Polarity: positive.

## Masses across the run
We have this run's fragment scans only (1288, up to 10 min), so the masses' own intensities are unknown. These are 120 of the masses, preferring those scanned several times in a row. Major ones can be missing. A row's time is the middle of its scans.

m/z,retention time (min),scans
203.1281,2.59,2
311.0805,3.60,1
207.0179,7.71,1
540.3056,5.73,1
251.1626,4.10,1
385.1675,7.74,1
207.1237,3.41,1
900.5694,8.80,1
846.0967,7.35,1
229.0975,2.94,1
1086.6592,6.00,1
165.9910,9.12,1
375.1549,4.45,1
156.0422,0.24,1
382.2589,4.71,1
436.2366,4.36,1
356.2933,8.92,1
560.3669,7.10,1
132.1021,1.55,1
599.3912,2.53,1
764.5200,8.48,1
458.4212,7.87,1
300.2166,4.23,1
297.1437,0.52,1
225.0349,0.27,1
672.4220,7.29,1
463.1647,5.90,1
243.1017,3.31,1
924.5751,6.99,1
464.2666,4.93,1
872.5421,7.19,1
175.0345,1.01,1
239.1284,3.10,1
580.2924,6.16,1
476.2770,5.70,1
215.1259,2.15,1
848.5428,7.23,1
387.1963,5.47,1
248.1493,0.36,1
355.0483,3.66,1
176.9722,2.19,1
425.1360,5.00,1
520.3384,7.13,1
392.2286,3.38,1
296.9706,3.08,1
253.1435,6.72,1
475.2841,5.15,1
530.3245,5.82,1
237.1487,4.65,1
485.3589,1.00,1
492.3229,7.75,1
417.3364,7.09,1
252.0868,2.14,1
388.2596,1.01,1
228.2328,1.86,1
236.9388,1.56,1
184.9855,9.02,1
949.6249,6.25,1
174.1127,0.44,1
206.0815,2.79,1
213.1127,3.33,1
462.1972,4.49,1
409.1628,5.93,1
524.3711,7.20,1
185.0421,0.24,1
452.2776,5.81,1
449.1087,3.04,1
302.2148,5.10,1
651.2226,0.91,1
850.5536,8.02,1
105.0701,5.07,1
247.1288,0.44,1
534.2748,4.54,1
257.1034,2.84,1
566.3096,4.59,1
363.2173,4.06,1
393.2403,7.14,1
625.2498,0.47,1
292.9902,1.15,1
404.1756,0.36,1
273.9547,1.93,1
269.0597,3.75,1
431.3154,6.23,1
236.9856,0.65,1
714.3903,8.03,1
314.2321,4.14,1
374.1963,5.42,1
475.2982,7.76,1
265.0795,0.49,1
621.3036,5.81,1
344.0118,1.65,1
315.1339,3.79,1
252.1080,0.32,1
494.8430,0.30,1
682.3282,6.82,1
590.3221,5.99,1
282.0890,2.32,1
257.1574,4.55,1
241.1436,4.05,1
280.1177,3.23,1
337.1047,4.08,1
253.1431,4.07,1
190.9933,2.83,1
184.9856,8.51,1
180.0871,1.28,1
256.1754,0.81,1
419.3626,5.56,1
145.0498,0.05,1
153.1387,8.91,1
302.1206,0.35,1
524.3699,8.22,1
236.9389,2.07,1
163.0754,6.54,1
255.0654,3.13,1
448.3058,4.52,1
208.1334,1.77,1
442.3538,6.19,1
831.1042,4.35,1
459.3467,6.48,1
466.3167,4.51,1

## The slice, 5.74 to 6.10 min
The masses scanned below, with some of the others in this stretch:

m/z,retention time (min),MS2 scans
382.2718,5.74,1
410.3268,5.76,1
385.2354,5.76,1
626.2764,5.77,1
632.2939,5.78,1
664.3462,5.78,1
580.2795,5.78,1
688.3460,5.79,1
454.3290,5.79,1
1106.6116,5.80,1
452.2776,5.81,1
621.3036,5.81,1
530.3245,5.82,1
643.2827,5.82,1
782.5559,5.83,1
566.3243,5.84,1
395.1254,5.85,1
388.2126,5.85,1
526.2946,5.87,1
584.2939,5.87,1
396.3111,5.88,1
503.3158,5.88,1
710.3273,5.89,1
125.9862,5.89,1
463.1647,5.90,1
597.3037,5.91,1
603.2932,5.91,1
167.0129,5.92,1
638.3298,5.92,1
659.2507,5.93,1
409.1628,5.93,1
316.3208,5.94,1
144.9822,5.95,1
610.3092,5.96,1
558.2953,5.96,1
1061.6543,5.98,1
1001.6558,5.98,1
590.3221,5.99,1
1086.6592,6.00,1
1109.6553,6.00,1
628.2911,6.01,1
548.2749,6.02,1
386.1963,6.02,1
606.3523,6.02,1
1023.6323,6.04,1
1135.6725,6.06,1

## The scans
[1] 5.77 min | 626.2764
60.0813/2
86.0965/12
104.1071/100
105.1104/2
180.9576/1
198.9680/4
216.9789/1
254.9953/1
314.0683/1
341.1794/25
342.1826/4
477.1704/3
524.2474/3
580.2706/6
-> Fragments with one fitting formula: 104.1071 C5H14NO+, 86.0965 C5H12N+. Commonly read as 104.1071 (choline), though other structures fit.

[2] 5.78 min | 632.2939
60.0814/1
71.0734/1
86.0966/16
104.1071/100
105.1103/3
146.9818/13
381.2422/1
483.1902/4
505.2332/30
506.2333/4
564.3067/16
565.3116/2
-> Fragments with one fitting formula: 104.1071 C5H14NO+, 86.0966 C5H12N+. Commonly read as 104.1071 (choline), 86.0966 (leucine or isoleucine immonium), though other structures fit.

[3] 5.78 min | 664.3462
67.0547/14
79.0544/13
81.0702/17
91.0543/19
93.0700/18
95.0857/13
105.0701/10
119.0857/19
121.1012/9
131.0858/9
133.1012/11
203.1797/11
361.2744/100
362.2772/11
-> Tentative composition C31H55NO12P+. Class: Glycerophospholipids.
Peak formulas, by exact mass: 361.2744 C23H37O3+; 203.1797 C15H23+; 133.1012 C10H13+; 131.0858 C10H11+; 121.1012 C9H13+; 119.0857 C9H11+; 105.0701 C8H9+; 95.0857 C7H11+; 93.0700 C7H9+; 91.0543 C7H7+; 81.0702 C6H9+; 79.0544 C6H7+; 67.0547 C5H7+

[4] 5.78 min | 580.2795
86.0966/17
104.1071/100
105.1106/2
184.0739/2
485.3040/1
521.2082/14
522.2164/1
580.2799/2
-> Tentatively the lipid LPC 20:5 (C28H48NO7P, [M+K]+).
Peak formulas, by exact mass: 580.2799 C28H48KNO7P+ precursor; 521.2082 C25H39KO7P+ loss of C3H9N; 104.1071 C5H14NO+; 86.0966 C5H12N+

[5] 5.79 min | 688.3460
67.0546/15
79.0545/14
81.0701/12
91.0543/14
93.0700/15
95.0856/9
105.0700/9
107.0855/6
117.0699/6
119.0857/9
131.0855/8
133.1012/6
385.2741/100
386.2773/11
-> Tentative composition C33H55NO12P+.
Peak formulas, by exact mass: 385.2741 C25H37O3+; 133.1012 C10H13+; 131.0855 C10H11+; 119.0857 C9H11+; 117.0699 C9H9+; 107.0855 C8H11+; 105.0700 C8H9+; 95.0856 C7H11+; 93.0700 C7H9+; 91.0543 C7H7+; 81.0701 C6H9+; 79.0545 C6H7+; 67.0546 C5H7+

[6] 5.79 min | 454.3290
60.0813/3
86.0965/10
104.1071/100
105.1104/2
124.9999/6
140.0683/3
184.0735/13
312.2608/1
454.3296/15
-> Likely the lipid LPC O-14:0 (C22H48NO6P, [M+H]+).
Peak formulas, by exact mass: 454.3296 C22H49NO6P+ precursor; 184.0735 C5H15NO4P+; 124.9999 C2H6O4P+; 104.1071 C5H14NO+; 86.0965 C5H12N+

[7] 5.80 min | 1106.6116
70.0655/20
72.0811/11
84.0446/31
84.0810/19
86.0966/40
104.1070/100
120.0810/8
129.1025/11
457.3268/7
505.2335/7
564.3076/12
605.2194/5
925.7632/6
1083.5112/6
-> Fragments with one fitting formula: 129.1025 C6H13N2O+, 120.0810 C8H10N+, 104.1070 C5H14NO+, 86.0966 C5H12N+, 84.0810 C5H10N+, 84.0446 C4H6NO+, 72.0811 C4H10N+, 70.0655 C4H8N+. Commonly read as 104.1070 (choline), 86.0966 (leucine or isoleucine immonium), 84.0810 (lysine or pipecolate immonium), though other structures fit.

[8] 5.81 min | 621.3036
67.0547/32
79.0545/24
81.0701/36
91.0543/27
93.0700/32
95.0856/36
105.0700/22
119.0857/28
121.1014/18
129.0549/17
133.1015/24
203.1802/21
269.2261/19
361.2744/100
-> Tentatively the lipid LPI 20:4 (C29H49O12P, [M+H]+).
Peak formulas, by exact mass: 361.2744 C23H37O3+; 269.2261 C20H29+; 203.1802 C15H23+; 133.1015 C10H13+; 129.0549 C6H9O3+; 121.1014 C9H13+; 119.0857 C9H11+; 105.0700 C8H9+; 95.0856 C7H11+; 93.0700 C7H9+; 91.0543 C7H7+; 81.0701 C6H9+; 79.0545 C6H7+; 67.0547 C5H7+

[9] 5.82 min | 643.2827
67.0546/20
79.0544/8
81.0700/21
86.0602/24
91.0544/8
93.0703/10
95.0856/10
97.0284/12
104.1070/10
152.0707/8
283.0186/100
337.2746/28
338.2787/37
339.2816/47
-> Fragments with one fitting formula: 104.1070 C5H14NO+, 95.0856 C7H11+, 93.0703 C7H9+, 91.0544 C7H7+, 86.0602 C4H8NO+, 81.0700 C6H9+, 79.0544 C6H7+, 67.0546 C5H7+.

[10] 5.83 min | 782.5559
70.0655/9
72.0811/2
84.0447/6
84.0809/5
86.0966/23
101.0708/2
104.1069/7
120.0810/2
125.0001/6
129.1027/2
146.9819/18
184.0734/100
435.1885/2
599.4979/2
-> Fragments with one fitting formula: 104.1069 C5H14NO+, 86.0966 C5H12N+, 84.0447 C4H6NO+, 70.0655 C4H8N+.

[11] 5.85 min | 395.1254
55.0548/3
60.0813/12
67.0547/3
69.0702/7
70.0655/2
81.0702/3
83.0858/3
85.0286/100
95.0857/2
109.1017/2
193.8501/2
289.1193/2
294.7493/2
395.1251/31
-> Fragments with one fitting formula: 85.0286 C4H5O2+, 69.0702 C5H9+, 60.0813 C3H10N+. Commonly read as 85.0286 (the acylcarnitine marker), though other structures fit.

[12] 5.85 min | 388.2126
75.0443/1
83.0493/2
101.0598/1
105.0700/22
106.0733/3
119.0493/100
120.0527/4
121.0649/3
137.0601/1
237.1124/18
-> Ion C22H30NO5+, likely [M+NH4]+ of C22H26O5; structure open.
Peak formulas, by exact mass: 237.1124 C13H17O4+; 119.0493 C8H7O+; 105.0700 C8H9+

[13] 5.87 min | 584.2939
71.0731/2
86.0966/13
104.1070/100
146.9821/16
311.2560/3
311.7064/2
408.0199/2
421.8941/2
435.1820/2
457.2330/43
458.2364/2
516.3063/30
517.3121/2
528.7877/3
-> Fragments with one fitting formula: 104.1070 C5H14NO+, 86.0966 C5H12N+. Commonly read as 104.1070 (choline), though other structures fit.

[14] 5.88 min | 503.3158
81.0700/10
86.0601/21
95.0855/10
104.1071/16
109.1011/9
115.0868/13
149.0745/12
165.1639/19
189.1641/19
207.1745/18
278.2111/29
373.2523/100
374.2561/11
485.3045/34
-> Tentative composition C25H47N2O6S+.
Peak formulas, by exact mass: 485.3045 C25H45N2O5S+ loss of H2O; 373.2523 C19H37N2O3S+; 278.2111 C17H28NO2+; 207.1745 C14H23O+; 189.1641 C14H21+; 165.1639 C12H21+; 149.0745 C5H13N2OS+; 115.0868 C5H11N2O+; 109.1011 C8H13+; 104.1071 C5H14NO+; 95.0855 C7H11+; 86.0601 C4H8NO+; 81.0700 C6H9+

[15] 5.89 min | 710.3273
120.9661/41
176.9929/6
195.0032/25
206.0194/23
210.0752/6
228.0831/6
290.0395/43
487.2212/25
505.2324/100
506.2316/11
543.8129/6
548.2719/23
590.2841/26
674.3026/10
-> Ion C33H54NNaO12P+, likely [M+Na]+ of C33H54NO12P; structure open. Class: Glycerophospholipids.
Candidates for C33H54NO12P [M+Na]+, with the chance of each: CCC=CCC=CCC=CCC=CCC=CCC=CCCC(=O)OCC(O)COP(=O)(O)OCCNCC1(O)OCC(O)C(O)C1O, p=0.07; CCC=CCC=CCC=CCC=CCC=CCC=CCCC(=O)OC(CO)COP(=O)(O)OCCNCC1(O)OCC(O)C(O)C1O, p=0.06; something else, p=0.87
Peak formulas, by exact mass: 590.2841 C29H46NNaO8P+; 506.2316 C26H37NO7P+; 505.2324 C25H39NaO7P+; 487.2212 C25H37NaO6P+; 290.0395 C8H14NNaO7P+; 206.0194 C4H10NNaO5P+; 195.0032 C3H9NaO6P+; 176.9929 C3H7NaO5P+

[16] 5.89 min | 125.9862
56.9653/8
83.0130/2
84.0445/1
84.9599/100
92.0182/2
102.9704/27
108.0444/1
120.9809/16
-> Probably not a sample metabolite as such: calcium adduct ion, CaC3H4NO2+.

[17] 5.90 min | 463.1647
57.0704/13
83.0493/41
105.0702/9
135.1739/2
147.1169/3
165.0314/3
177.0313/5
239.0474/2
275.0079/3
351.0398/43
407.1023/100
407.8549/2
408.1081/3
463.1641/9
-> Ion C20H33O8P2+, likely [M+H]+ of C20H32O8P2; structure open.
Candidates for C20H32O8P2 [M+H]+, with the chance of each: COP1(=O)OCC2(CO1)COP(=O)(Oc1ccc(C(C)(C)C)cc1C(C)(C)C)OC2 (in silico), p=0.16; something else, p=0.84
Peak formulas, by exact mass: 463.1641 C20H33O8P2+ precursor; 407.1023 C16H25O8P2+ loss of C4H8; 351.0398 C12H17O8P2+; 177.0313 C6H10O4P+; 105.0702 C8H9+; 83.0493 C5H7O+; 57.0704 C4H9+

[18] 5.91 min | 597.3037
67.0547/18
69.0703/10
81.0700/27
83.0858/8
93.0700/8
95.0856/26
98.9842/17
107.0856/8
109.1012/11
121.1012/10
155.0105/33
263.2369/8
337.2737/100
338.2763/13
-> Tentatively the lipid LPI 18:2 (C27H49O12P, [M+H]+).
Peak formulas, by exact mass: 337.2737 C21H37O3+; 263.2369 C18H31O+; 155.0105 C3H8O5P+; 121.1012 C9H13+; 109.1012 C8H13+; 107.0856 C8H11+; 98.9842 H4O4P+; 95.0856 C7H11+; 93.0700 C7H9+; 83.0858 C6H11+; 81.0700 C6H9+; 69.0703 C5H9+; 67.0547 C5H7+

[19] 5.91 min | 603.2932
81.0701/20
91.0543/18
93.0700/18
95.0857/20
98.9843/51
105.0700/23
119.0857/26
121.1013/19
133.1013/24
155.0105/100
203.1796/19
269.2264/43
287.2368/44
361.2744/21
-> Tentative composition C29H48O11P+.
Peak formulas, by exact mass: 361.2744 C23H37O3+; 287.2368 C20H31O+; 269.2264 C20H29+; 203.1796 C15H23+; 155.0105 C3H8O5P+; 133.1013 C10H13+; 121.1013 C9H13+; 119.0857 C9H11+; 105.0700 C8H9+; 98.9843 H4O4P+; 95.0857 C7H11+; 93.0700 C7H9+; 91.0543 C7H7+; 81.0701 C6H9+

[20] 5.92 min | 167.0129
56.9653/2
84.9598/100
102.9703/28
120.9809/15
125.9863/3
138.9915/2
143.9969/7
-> Reads as inorganic or metal-containing ion.

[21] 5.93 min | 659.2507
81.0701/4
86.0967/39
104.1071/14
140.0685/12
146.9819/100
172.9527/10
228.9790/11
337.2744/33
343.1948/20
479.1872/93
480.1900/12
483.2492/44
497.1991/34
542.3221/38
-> Precursor loses C6H10O5 to 497.1991, C6H12O6 to 479.1872. Fragments with one fitting formula: 104.1071 C5H14NO+, 86.0967 C5H12N+. Commonly read as 86.0967 (leucine or isoleucine immonium), though other structures fit.

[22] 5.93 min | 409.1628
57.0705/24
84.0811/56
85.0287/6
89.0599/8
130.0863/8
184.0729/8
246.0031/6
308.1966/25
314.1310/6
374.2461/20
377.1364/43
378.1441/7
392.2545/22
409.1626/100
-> Precursor loses CH4O to 377.1364. Fragments with one fitting formula: 89.0599 C4H9O2+, 85.0287 C4H5O2+, 84.0811 C5H10N+, 57.0705 C4H9+. Commonly read as 84.0811 (lysine or pipecolate immonium), though other structures fit.

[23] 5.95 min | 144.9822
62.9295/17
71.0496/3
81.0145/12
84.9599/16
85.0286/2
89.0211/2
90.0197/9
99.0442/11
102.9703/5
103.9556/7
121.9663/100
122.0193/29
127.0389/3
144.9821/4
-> Reads as inorganic or metal-containing ion.

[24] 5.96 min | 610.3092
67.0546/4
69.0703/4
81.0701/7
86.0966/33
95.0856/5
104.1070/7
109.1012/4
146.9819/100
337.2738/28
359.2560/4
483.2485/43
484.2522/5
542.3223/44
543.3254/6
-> Fragments with one fitting formula: 104.1070 C5H14NO+, 86.0966 C5H12N+, 81.0701 C6H9+.

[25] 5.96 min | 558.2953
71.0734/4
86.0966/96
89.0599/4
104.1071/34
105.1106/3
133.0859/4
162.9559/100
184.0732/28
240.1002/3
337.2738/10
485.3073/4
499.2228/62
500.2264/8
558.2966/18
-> Likely the lipid LPC 18:2 (C26H50NO7P, [M+K]+).
Peak formulas, by exact mass: 558.2966 C26H50KNO7P+ precursor; 499.2228 C23H41KO7P+ loss of C3H9N; 337.2738 C21H37O3+; 162.9559 C2H5KO4P+; 104.1071 C5H14NO+; 86.0966 C5H12N+

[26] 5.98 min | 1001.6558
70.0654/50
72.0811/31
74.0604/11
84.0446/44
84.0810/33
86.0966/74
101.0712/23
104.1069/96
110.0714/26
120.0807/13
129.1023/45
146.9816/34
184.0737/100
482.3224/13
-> Fragments with one fitting formula: 129.1023 C6H13N2O+, 120.0807 C8H10N+, 110.0714 C5H8N3+, 104.1069 C5H14NO+, 101.0712 C4H9N2O+, 86.0966 C5H12N+, 84.0810 C5H10N+, 84.0446 C4H6NO+, 74.0604 C3H8NO+, 72.0811 C4H10N+, 70.0654 C4H8N+. Commonly read as 110.0714 (histidine immonium), 104.1069 (choline), 84.0810 (lysine or pipecolate immonium), though other structures fit.

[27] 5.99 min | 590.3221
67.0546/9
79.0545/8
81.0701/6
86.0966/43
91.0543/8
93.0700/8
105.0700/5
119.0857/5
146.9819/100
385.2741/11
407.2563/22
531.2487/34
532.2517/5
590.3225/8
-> Tentatively the lipid LPC 22:6 (C30H50NO7P, [M+Na]+).
Peak formulas, by exact mass: 590.3225 C30H50NNaO7P+ precursor; 531.2487 C27H41NaO7P+ loss of C3H9N; 385.2741 C25H37O3+; 146.9819 C2H5NaO4P+; 119.0857 C9H11+; 105.0700 C8H9+; 93.0700 C7H9+; 91.0543 C7H7+; 86.0966 C5H12N+; 81.0701 C6H9+; 79.0545 C6H7+; 67.0546 C5H7+

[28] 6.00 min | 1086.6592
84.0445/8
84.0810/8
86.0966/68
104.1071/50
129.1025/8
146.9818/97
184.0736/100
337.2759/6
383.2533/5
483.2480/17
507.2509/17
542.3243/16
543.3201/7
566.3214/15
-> Fragments with one fitting formula: 129.1025 C6H13N2O+, 104.1071 C5H14NO+, 86.0966 C5H12N+, 84.0810 C5H10N+, 84.0445 C4H6NO+. Commonly read as 104.1071 (choline), though other structures fit.

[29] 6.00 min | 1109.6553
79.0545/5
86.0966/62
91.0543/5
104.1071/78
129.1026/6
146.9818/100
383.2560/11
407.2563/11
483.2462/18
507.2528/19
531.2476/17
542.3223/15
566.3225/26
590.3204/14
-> Tentative composition C56H100N2NaO14P2+. Class: Glycerophospholipids.
Peak formulas, by exact mass: 146.9818 C2H5NaO4P+; 129.1026 C6H13N2O+; 104.1071 C5H14NO+; 91.0543 C7H7+; 86.0966 C5H12N+; 79.0545 C6H7+

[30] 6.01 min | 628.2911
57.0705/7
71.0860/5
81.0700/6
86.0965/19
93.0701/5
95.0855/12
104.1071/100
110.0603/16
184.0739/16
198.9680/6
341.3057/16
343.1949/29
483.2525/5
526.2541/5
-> Fragments with one fitting formula: 110.0603 C6H8NO+, 104.1071 C5H14NO+, 95.0855 C7H11+, 86.0965 C5H12N+, 81.0700 C6H9+, 57.0705 C4H9+. Commonly read as 104.1071 (choline), though other structures fit.

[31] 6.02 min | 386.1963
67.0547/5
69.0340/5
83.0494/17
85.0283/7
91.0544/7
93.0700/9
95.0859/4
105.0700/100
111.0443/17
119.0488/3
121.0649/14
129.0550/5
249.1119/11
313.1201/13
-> Ion C22H28NO5+, likely [M+NH4]+ of C22H24O5; structure open.
Peak formulas, by exact mass: 249.1119 C14H17O4+; 129.0550 C6H9O3+; 121.0649 C8H9O+; 111.0443 C6H7O2+; 105.0700 C8H9+; 93.0700 C7H9+; 91.0544 C7H7+; 85.0283 C4H5O2+; 83.0494 C5H7O+; 69.0340 C4H5O+; 67.0547 C5H7+

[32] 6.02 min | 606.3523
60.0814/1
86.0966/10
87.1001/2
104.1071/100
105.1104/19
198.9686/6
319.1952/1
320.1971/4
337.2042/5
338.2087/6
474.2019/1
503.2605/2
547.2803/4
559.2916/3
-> Tentatively the lipid LPC 23:5 (C31H54NO7P, [M+Na]+).
Peak formulas, by exact mass: 547.2803 C28H45NaO7P+ loss of C3H9N; 104.1071 C5H14NO+; 86.0966 C5H12N+

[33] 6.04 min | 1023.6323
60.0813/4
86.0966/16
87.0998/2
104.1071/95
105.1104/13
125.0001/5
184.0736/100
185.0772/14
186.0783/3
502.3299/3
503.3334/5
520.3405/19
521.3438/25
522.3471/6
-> Fragments with one fitting formula: 104.1071 C5H14NO+, 86.0966 C5H12N+. Commonly read as 104.1071 (choline), though other structures fit.

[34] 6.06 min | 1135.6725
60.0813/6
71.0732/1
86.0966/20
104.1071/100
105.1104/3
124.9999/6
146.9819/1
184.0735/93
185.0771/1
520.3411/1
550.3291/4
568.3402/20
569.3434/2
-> Elutes with scan 27, and the two masses fit one molecule, C30H50NO7P, as [M+Na]+ there and [2M+H]+ here. So this ion is probably C60H101N2O14P2+.
Peak formulas, by exact mass: 184.0735 C5H15NO4P+; 124.9999 C2H6O4P+; 104.1071 C5H14NO+; 86.0966 C5H12N+; 60.0813 C3H10N+

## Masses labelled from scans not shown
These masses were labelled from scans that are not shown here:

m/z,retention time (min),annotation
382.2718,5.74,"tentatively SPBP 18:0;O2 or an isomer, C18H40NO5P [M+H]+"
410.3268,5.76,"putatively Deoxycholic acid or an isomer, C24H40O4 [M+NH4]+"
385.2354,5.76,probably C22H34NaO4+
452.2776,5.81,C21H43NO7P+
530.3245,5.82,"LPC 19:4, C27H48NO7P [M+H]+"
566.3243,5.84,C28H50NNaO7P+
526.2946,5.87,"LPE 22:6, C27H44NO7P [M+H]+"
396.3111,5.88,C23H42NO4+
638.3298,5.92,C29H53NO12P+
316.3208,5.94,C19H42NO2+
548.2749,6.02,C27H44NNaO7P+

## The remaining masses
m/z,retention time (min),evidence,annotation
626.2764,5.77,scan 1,unknown
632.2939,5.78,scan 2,unknown
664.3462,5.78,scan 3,tentatively C31H55NO12P+
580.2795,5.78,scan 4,"tentatively LPC 20:5, C28H48NO7P [M+K]+"
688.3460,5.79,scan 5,tentatively C33H55NO12P+
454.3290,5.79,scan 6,"likely LPC O-14:0, C22H48NO6P [M+H]+"
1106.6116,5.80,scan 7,unknown
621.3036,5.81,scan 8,"tentatively LPI 20:4, C29H49O12P [M+H]+"
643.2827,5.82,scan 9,unknown
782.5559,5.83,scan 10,unknown
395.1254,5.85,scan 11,unknown
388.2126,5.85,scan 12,probably C22H26O5 [M+NH4]+
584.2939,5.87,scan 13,unknown
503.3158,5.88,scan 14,tentatively C25H47N2O6S+
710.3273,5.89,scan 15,probably C33H54NO12P [M+Na]+
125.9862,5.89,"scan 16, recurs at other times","probably a calcium adduct ion (perhaps background, or a peak's tail)"
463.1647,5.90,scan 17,probably C20H32O8P2 [M+H]+
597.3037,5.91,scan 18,"tentatively LPI 18:2, C27H49O12P [M+H]+"
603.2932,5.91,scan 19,tentatively C29H48O11P+
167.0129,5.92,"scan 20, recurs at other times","probably an inorganic or metal-containing ion (perhaps background, or a peak's tail)"
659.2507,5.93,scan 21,unknown
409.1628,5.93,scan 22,unknown
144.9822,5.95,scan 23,probably an inorganic or metal-containing ion
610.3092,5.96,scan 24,unknown
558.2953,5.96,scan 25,"likely LPC 18:2, C26H50NO7P [M+K]+"
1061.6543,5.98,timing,probably [2M+Na]+ of the molecule that gives 558.2953 (likely LPC 18:2)
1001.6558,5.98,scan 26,unknown
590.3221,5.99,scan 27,"tentatively LPC 22:6, C30H50NO7P [M+Na]+"
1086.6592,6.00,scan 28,unknown
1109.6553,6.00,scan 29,tentatively C56H100N2NaO14P2+
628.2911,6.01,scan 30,unknown
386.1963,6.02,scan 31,probably C22H24O5 [M+NH4]+
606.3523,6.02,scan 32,"tentatively LPC 23:5, C31H54NO7P [M+Na]+"
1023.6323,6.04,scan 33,unknown
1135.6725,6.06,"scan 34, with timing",probably [2M+H]+ of the molecule that gives 590.3221 (tentatively LPC 22:6)

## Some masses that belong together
- At 5.96 min, 2 masses probably come from one molecule, likely LPC 18:2 (C26H50NO7P): 558.2953 [M+K]+ and 1061.6543 [2M+Na]+.
- At 5.99 min, 2 masses probably come from one molecule, tentatively LPC 22:6 (C30H50NO7P): 590.3221 [M+Na]+ and 1135.6725 [2M+H]+.